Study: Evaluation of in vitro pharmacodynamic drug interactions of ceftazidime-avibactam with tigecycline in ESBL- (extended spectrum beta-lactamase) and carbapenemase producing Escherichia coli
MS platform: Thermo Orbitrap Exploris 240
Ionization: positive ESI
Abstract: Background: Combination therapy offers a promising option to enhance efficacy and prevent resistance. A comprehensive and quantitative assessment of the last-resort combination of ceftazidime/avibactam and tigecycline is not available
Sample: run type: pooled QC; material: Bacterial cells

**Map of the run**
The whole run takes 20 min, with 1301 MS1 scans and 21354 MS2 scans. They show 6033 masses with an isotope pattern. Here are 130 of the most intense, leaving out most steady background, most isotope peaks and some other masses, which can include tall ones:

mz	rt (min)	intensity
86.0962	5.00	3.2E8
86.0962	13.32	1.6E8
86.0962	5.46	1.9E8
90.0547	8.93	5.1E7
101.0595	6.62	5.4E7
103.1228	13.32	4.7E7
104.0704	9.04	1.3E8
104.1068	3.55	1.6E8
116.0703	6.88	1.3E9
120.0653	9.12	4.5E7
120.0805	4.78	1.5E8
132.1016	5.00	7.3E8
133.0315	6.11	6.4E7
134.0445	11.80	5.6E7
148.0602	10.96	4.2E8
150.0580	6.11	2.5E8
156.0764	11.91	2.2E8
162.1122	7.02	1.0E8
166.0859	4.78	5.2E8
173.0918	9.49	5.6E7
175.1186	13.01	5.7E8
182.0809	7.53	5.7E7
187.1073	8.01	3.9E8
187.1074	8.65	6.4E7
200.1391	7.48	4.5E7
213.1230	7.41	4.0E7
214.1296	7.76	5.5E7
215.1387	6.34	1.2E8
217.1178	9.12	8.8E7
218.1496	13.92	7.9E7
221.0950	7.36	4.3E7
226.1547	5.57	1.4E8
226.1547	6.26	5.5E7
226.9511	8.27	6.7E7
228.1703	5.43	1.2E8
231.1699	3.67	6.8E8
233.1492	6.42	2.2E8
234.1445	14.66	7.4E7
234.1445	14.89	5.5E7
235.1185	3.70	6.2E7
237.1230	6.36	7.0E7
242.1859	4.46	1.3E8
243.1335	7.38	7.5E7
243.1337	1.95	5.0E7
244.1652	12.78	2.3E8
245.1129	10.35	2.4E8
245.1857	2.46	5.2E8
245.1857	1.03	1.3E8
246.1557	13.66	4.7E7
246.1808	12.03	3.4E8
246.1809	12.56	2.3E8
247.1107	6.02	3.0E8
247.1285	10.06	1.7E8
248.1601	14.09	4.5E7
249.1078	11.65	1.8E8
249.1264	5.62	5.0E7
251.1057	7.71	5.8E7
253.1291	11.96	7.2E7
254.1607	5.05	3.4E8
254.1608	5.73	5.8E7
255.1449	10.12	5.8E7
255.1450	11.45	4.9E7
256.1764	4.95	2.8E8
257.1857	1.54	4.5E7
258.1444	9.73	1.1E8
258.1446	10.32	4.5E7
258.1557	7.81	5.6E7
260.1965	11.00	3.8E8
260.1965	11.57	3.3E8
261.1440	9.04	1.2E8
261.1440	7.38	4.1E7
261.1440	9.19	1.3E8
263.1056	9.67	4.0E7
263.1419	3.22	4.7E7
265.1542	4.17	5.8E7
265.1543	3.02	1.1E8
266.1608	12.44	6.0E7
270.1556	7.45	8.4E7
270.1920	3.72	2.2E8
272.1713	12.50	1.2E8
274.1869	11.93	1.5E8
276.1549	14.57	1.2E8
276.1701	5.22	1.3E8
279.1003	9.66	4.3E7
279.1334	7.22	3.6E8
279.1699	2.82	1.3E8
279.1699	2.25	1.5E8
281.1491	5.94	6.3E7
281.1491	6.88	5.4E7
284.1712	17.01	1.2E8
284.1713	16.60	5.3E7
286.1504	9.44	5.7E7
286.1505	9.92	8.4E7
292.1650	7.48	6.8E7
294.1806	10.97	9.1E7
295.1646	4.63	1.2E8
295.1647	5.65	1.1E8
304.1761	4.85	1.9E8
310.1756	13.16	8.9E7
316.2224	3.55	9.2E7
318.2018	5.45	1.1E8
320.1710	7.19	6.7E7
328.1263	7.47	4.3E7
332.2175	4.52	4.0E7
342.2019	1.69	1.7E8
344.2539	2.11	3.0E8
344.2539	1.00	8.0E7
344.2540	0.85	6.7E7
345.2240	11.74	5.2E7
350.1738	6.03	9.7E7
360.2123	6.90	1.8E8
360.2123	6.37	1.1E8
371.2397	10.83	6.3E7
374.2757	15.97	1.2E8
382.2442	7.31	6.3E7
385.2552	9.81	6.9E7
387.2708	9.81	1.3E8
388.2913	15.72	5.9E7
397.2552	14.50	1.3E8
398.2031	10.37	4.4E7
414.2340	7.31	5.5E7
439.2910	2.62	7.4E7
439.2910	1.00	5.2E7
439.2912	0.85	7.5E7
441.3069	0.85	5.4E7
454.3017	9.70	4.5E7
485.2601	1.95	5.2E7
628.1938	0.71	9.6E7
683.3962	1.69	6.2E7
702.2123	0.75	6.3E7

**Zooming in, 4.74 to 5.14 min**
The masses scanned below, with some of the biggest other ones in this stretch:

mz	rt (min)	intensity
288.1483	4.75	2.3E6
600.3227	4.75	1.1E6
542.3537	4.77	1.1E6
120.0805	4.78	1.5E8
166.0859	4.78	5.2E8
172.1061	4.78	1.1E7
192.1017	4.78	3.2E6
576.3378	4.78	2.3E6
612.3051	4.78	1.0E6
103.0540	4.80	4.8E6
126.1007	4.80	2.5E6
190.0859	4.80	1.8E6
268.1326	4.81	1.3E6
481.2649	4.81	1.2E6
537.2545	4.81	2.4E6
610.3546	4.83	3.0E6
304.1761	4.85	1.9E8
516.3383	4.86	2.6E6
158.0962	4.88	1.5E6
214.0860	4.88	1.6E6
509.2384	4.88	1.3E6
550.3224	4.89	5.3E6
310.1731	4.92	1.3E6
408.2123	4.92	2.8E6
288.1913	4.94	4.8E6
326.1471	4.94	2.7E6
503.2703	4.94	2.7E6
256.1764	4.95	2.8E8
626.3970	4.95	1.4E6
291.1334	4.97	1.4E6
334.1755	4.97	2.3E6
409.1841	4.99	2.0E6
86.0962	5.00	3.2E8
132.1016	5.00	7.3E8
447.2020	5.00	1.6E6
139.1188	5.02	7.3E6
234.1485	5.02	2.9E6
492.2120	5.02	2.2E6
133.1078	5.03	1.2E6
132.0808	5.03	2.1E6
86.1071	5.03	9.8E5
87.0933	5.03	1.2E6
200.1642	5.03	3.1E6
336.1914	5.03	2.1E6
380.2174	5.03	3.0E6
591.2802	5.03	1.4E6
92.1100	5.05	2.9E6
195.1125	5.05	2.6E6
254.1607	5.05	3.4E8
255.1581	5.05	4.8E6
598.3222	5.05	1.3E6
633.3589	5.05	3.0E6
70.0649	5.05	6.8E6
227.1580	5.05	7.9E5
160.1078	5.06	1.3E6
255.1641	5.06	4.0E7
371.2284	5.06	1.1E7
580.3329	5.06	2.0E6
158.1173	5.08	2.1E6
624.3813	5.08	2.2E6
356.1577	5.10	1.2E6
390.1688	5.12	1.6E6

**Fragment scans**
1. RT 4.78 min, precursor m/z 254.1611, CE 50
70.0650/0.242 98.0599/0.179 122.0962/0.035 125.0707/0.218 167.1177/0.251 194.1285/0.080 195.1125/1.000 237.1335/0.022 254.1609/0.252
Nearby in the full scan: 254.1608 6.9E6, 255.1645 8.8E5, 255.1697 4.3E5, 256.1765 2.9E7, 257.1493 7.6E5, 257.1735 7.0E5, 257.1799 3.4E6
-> Tentatively Verpacamide A, NC(N)=NCCCC1NC(=O)C2CCCN2C1=O or a related isomer (C11H19N5O2, [M+H]+). Likely class: Carboxylic acids and derivatives.
Peak assignments:
  m/z 254.1609 C11H20N5O2+ precursor
  m/z 195.1125 C10H15N2O2+ loss of CH5N3
  m/z 194.1285 C10H16N3O+ loss of CH4N2O
  m/z 167.1177 C9H15N2O+ loss of C2H5N3O
  m/z 125.0707 C6H9N2O+ loss of C5H11N3O
  m/z 98.0599 C5H8NO+ loss of C6H12N4O
  m/z 70.0650 C4H8N+ loss of C7H12N4O2

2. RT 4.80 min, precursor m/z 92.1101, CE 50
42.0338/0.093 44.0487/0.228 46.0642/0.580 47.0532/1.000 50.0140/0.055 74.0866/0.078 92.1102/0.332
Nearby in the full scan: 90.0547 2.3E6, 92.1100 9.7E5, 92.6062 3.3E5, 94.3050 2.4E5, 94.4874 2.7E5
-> Losses from the precursor: C2H7N to 47.0532.

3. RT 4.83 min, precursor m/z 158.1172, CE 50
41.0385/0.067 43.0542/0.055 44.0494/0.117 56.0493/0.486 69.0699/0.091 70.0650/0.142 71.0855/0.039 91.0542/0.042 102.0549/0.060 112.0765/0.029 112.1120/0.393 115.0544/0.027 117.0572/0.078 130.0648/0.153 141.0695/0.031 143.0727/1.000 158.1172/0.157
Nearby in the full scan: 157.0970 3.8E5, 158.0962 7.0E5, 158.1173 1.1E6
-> Ion C8H16NO2+, likely [M+H]+ of C8H15NO2; structure open.

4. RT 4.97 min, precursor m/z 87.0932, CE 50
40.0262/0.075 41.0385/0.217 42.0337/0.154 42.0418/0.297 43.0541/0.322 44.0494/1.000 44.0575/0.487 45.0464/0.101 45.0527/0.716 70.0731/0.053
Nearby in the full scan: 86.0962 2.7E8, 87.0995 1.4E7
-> The ion at 44.0494 would be the monomer if this is a proton-bound dimer. Low-mass fragments fit 44.0494 C2H6N+, 43.0541 C3H7+, 42.0337 C2H4N+, 41.0385 C3H5+. The spectrum may be mixed.

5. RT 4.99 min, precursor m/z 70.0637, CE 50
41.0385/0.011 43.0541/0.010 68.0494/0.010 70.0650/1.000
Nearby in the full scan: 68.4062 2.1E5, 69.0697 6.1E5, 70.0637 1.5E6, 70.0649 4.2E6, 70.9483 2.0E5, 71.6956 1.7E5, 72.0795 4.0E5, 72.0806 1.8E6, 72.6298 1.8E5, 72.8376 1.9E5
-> Tentative composition C4H8N+.
Peak assignments:
  m/z 70.0650 C4H8N+ precursor
  m/z 43.0541 C3H7+ loss of HCN
  m/z 41.0385 C3H5+ loss of CH3N

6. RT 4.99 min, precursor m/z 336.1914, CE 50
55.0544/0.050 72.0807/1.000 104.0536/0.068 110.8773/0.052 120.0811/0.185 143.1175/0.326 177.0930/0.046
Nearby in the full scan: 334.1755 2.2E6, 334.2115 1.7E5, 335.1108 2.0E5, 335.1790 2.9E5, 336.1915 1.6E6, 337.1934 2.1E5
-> Ion C17H26N3O4+, likely [M+H]+ of C17H25N3O4; structure open. Likely class: Polypeptides.
Chance of each structure for C17H25N3O4 [M+H]+:
  24% Ala-Val-Phe, CC(N)C(=O)NC(C(=O)NC(Cc1ccccc1)C(=O)O)C(C)C
  22% Val-Ala-Phe, CC(NC(=O)C(N)C(C)C)C(=O)NC(Cc1ccccc1)C(=O)O
  54% other
Peak assignments:
  m/z 143.1175 C7H15N2O+ loss of C10H11NO3
  m/z 120.0811 C8H10N+
  m/z 72.0807 C4H10N+
  m/z 55.0544 C4H7+

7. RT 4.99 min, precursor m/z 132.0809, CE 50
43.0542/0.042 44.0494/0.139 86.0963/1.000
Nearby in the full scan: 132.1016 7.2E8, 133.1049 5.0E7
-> Tentative composition C9H10N+. Possibly formed in the source. Much of the strong signal is not assigned to this ion. The spectrum may be mixed.

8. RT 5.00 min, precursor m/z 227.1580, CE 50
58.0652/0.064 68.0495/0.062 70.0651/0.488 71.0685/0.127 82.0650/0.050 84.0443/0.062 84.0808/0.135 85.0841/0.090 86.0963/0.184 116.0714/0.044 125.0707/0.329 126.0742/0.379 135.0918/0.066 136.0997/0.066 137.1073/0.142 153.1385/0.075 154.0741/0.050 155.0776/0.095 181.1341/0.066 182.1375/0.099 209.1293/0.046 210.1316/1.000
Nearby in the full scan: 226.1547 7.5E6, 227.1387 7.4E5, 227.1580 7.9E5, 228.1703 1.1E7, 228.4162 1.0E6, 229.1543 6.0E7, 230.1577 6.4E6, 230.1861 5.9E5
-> Ion formula C11H20N3O2+; adduct and structure open. The selected precursor is its M+1 isotope peak.

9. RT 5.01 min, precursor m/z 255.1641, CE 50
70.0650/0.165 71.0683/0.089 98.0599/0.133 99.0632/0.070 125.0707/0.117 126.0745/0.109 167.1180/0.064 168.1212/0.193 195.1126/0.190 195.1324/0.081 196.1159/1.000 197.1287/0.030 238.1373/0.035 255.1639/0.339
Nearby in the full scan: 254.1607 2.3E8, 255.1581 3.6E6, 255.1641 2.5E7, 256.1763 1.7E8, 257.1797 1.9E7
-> Ion formula C11H20N5O2+; adduct and structure open. The selected precursor is its M+1 isotope peak.

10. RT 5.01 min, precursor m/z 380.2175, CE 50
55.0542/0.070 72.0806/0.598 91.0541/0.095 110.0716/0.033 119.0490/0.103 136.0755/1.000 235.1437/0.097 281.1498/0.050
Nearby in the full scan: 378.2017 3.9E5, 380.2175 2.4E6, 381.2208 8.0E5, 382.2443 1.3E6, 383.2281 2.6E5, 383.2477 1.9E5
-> Ion C19H30N3O5+, likely [M+H]+ of C19H29N3O5; structure open.
Chance of each structure for C19H29N3O5 [M+H]+:
  23% Val-tyr-val, CC(C)C(N)C(=O)NC(Cc1ccc(O)cc1)C(=O)NC(C(=O)O)C(C)C
  7% Tyr-Val-Val, CC(C)C(NC(=O)C(NC(=O)C(N)Cc1ccc(O)cc1)C(C)C)C(=O)O
  70% other
Peak assignments:
  m/z 281.1498 C14H21N2O4+ loss of C5H9NO
  m/z 235.1437 C13H19N2O2+ loss of C6H11NO3
  m/z 136.0755 C8H10NO+
  m/z 119.0490 C8H7O+
  m/z 91.0541 C7H7+
  m/z 72.0806 C4H10N+
  m/z 55.0542 C4H7+

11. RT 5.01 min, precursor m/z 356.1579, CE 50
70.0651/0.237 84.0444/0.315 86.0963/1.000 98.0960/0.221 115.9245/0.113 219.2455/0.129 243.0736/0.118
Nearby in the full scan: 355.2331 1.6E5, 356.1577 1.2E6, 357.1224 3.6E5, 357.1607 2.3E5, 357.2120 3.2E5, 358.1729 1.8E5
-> Tentatively Pro-Phe-Ala, CC(NC(=O)C(Cc1ccccc1)NC(=O)C1CCCN1)C(=O)O or a related isomer (C17H23N3O4, [M+Na]+). Another ion of the same compound would help confirm this.
Peak assignments:
  m/z 243.0736 C11H12N2NaO3+ loss of C6H11NO
  m/z 98.0960 C6H12N+
  m/z 86.0963 C5H12N+
  m/z 84.0444 C4H6NO+
  m/z 70.0651 C4H8N+

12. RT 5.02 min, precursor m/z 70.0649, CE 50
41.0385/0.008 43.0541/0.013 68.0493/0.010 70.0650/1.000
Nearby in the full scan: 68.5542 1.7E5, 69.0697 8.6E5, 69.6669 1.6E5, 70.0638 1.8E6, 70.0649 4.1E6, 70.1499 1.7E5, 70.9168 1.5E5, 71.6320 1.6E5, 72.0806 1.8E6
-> Ion formula C4H8N+; adduct and structure open.
Peak assignments:
  m/z 70.0650 C4H8N+ precursor
  m/z 43.0541 C3H7+ loss of HCN
  m/z 41.0385 C3H5+ loss of CH3N

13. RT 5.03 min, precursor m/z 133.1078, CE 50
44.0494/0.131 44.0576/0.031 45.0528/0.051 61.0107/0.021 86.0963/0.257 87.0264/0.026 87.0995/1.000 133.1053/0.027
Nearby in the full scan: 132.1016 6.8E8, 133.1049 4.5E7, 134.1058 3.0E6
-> Low-mass fragments fit 86.0963 C5H12N+, 44.0494 C2H6N+. Commonly read as 86.0963 (leucine or isoleucine immonium), though other structures fit.

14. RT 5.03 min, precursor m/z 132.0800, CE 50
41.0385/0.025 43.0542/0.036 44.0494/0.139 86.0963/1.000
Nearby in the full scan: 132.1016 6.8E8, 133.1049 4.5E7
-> Tentative composition C9H10N+. Much of the strong signal is not assigned to this ion. The spectrum may be mixed.

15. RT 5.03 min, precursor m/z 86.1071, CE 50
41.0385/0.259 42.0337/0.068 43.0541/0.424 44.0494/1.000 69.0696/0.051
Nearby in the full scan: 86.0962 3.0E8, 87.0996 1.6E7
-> Low-mass fragments fit 43.0541 C3H7+. The spectrum may be mixed.

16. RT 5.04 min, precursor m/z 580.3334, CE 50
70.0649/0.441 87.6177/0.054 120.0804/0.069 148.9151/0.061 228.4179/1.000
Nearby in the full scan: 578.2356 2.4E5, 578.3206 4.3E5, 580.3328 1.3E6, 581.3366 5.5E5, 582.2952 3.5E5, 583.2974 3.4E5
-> Tentative composition C28H46N5O8+. Much of the strong signal is not assigned to this ion.

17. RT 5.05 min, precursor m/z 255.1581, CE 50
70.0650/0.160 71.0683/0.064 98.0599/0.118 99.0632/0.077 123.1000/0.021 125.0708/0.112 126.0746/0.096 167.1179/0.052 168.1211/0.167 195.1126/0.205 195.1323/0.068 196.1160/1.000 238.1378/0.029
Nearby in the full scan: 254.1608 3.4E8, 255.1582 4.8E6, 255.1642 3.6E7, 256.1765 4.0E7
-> Low-mass fragments fit 70.0650 C4H8N+. Commonly read as 70.0650 (proline immonium), though other structures fit. The spectrum may be mixed.

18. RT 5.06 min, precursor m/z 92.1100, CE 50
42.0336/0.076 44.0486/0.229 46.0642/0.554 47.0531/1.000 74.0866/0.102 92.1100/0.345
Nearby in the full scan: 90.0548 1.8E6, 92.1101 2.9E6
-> Losses from the precursor: C2H7N to 47.0531.

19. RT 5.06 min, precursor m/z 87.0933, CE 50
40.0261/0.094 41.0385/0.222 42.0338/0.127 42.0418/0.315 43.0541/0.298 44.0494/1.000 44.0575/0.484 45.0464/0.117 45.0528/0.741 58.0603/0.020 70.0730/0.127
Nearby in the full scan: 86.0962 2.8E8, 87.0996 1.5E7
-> The ion at 44.0494 would be the monomer if this is a proton-bound dimer. Low-mass fragments fit 44.0494 C2H6N+, 43.0541 C3H7+, 42.0338 C2H4N+, 41.0385 C3H5+. The spectrum may be mixed.

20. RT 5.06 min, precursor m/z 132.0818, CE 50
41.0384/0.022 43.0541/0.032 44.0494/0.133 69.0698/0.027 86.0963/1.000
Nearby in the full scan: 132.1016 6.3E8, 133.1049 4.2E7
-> Unknown. The spectrum may be mixed.

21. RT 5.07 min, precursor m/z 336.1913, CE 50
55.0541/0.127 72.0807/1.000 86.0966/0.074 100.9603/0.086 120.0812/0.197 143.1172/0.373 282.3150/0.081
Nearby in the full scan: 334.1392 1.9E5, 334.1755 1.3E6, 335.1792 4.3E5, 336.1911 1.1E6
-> Ion C17H26N3O4+, likely [M+H]+ of C17H25N3O4; structure open. Likely class: Polypeptides.
Chance of each structure for C17H25N3O4 [M+H]+:
  24% Ala-Val-Phe, CC(N)C(=O)NC(C(=O)NC(Cc1ccccc1)C(=O)O)C(C)C
  22% Val-Ala-Phe, CC(NC(=O)C(N)C(C)C)C(=O)NC(Cc1ccccc1)C(=O)O
  54% other
Peak assignments:
  m/z 143.1172 C7H15N2O+ loss of C10H11NO3
  m/z 120.0812 C8H10N+
  m/z 86.0966 C5H12N+
  m/z 72.0807 C4H10N+
  m/z 55.0541 C4H7+

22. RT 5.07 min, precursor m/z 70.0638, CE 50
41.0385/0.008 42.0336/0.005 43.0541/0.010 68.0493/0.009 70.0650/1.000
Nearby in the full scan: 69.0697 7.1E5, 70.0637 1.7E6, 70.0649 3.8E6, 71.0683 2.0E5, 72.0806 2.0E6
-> Tentative composition C4H8N+.
Peak assignments:
  m/z 70.0650 C4H8N+ precursor
  m/z 43.0541 C3H7+ loss of HCN
  m/z 42.0336 C2H4N+ loss of C2H4
  m/z 41.0385 C3H5+ loss of CH3N

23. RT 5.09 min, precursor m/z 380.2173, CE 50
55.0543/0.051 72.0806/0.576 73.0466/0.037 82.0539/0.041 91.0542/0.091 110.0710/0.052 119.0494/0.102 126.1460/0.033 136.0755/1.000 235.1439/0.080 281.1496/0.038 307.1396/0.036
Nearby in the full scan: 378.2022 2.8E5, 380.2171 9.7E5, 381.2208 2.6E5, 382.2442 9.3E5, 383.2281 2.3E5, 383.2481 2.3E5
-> Ion C19H30N3O5+, likely [M+H]+ of C19H29N3O5; structure open.
Chance of each structure for C19H29N3O5 [M+H]+:
  23% Val-tyr-val, CC(C)C(N)C(=O)NC(Cc1ccc(O)cc1)C(=O)NC(C(=O)O)C(C)C
  7% Tyr-Val-Val, CC(C)C(NC(=O)C(NC(=O)C(N)Cc1ccc(O)cc1)C(C)C)C(=O)O
  70% other
Peak assignments:
  m/z 235.1439 C13H19N2O2+ loss of C6H11NO3
  m/z 136.0755 C8H10NO+
  m/z 119.0494 C8H7O+
  m/z 110.0710 C5H8N3+
  m/z 91.0542 C7H7+
  m/z 72.0806 C4H10N+
  m/z 55.0543 C4H7+

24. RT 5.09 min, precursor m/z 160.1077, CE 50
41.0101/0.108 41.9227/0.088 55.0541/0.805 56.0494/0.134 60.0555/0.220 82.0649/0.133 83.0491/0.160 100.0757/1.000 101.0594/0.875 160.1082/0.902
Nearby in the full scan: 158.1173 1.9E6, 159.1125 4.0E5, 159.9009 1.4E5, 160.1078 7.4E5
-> Ion C6H14N3O2+, likely [M+H]+ of C6H13N3O2; structure open.
Chance of each structure for C6H13N3O2 [M+H]+:
  31% delta-guanidinovaleric acid, N=C(N)NCCCCC(=O)O
  69% other
Peak assignments:
  m/z 160.1082 C6H14N3O2+ precursor
  m/z 101.0594 C5H9O2+ loss of CH5N3
  m/z 100.0757 C5H10NO+ loss of CH4N2O
  m/z 83.0491 C5H7O+ loss of CH7N3O
  m/z 82.0649 C5H8N+ loss of CH6N2O2
  m/z 56.0494 C3H6N+ loss of C3H8N2O2
  m/z 55.0541 C4H7+ loss of C2H7N3O2

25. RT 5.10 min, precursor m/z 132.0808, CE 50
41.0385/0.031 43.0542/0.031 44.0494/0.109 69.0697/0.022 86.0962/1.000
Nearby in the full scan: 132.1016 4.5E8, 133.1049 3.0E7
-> Tentative composition C9H10N+. Possibly formed in the source. Much of the strong signal is not assigned to this ion. The spectrum may be mixed.

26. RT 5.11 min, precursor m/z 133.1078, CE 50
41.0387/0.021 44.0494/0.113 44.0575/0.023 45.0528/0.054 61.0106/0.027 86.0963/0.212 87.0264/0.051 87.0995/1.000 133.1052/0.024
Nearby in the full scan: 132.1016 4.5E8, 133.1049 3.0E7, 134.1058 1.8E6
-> Low-mass fragments fit 86.0963 C5H12N+, 44.0494 C2H6N+. Commonly read as 86.0963 (leucine or isoleucine immonium), though other structures fit.

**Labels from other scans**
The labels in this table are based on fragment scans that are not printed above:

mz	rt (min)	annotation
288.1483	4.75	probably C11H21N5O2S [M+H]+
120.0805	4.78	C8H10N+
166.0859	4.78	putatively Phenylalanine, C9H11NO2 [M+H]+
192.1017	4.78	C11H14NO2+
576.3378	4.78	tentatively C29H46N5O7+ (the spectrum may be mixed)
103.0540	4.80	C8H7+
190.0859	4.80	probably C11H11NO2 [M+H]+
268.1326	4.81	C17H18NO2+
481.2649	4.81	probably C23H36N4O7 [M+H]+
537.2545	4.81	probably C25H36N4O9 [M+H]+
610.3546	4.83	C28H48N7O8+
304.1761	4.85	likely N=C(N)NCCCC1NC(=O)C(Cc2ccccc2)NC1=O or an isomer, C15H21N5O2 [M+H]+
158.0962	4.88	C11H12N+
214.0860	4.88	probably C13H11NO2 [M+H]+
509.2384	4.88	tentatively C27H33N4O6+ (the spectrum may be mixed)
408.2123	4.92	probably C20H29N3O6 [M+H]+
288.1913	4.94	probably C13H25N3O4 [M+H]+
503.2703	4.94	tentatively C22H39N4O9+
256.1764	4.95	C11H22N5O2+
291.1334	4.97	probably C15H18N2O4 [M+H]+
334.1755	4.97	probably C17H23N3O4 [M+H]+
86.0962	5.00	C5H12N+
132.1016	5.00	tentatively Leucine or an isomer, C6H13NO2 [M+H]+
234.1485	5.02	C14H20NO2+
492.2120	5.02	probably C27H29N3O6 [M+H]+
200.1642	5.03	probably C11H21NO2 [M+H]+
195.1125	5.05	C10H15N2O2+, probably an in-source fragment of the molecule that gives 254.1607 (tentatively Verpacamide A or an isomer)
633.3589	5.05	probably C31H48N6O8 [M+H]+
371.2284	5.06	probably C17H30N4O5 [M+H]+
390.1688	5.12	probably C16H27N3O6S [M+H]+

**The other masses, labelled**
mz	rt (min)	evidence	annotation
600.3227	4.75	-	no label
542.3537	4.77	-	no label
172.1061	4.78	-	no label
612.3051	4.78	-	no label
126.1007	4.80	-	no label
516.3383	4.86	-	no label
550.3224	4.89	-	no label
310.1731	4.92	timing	probably [M+Na]+ of the molecule that gives 288.1913 (C13H25N3O4)
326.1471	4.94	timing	probably [M+K]+ of the molecule that gives 288.1913 (C13H25N3O4)
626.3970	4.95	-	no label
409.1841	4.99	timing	probably [M+K]+ of the molecule that gives 371.2284 (C17H30N4O5)
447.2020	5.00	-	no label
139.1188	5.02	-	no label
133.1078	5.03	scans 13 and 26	no label
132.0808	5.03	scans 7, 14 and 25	tentatively C9H10N+ (the spectrum may be mixed)
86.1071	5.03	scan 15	no label
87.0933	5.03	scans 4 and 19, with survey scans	probably an isotope peak of 86.0962
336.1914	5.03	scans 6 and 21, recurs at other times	probably C17H25N3O4 [M+H]+ (perhaps background, or a peak's tail)
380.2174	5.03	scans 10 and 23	probably C19H29N3O5 [M+H]+
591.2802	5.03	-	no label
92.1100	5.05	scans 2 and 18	no label
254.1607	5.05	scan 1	tentatively Verpacamide A or an isomer, C11H19N5O2 [M+H]+
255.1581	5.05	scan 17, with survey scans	probably an isotope peak of 254.1607
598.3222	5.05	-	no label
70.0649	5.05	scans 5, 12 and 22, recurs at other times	tentatively C4H8N+ (perhaps background, or a peak's tail)
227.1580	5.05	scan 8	perhaps an isotope peak of C11H20N3O2+
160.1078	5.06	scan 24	probably C6H13N3O2 [M+H]+
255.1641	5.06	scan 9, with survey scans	probably an isotope peak of 254.1607
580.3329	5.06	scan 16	tentatively C28H46N5O8+ (the spectrum may be mixed)
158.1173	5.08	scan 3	probably C8H15NO2 [M+H]+
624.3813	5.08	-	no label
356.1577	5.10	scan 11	tentatively Pro-Phe-Ala or an isomer, C17H23N3O4 [M+Na]+

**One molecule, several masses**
- At 4.94 min, 3 masses probably come from one molecule, C13H25N3O4: 288.1913 [M+H]+, 310.1731 [M+Na]+ and 326.1471 [M+K]+.
- At 5.05 min, 2 masses probably come from one molecule, tentatively Verpacamide A or an isomer (C11H19N5O2): 254.1607 [M+H]+ and 195.1125 fragment.
- At 5.06 min, 2 masses probably come from one molecule, C17H30N4O5: 371.2284 [M+H]+ and 409.1841 [M+K]+.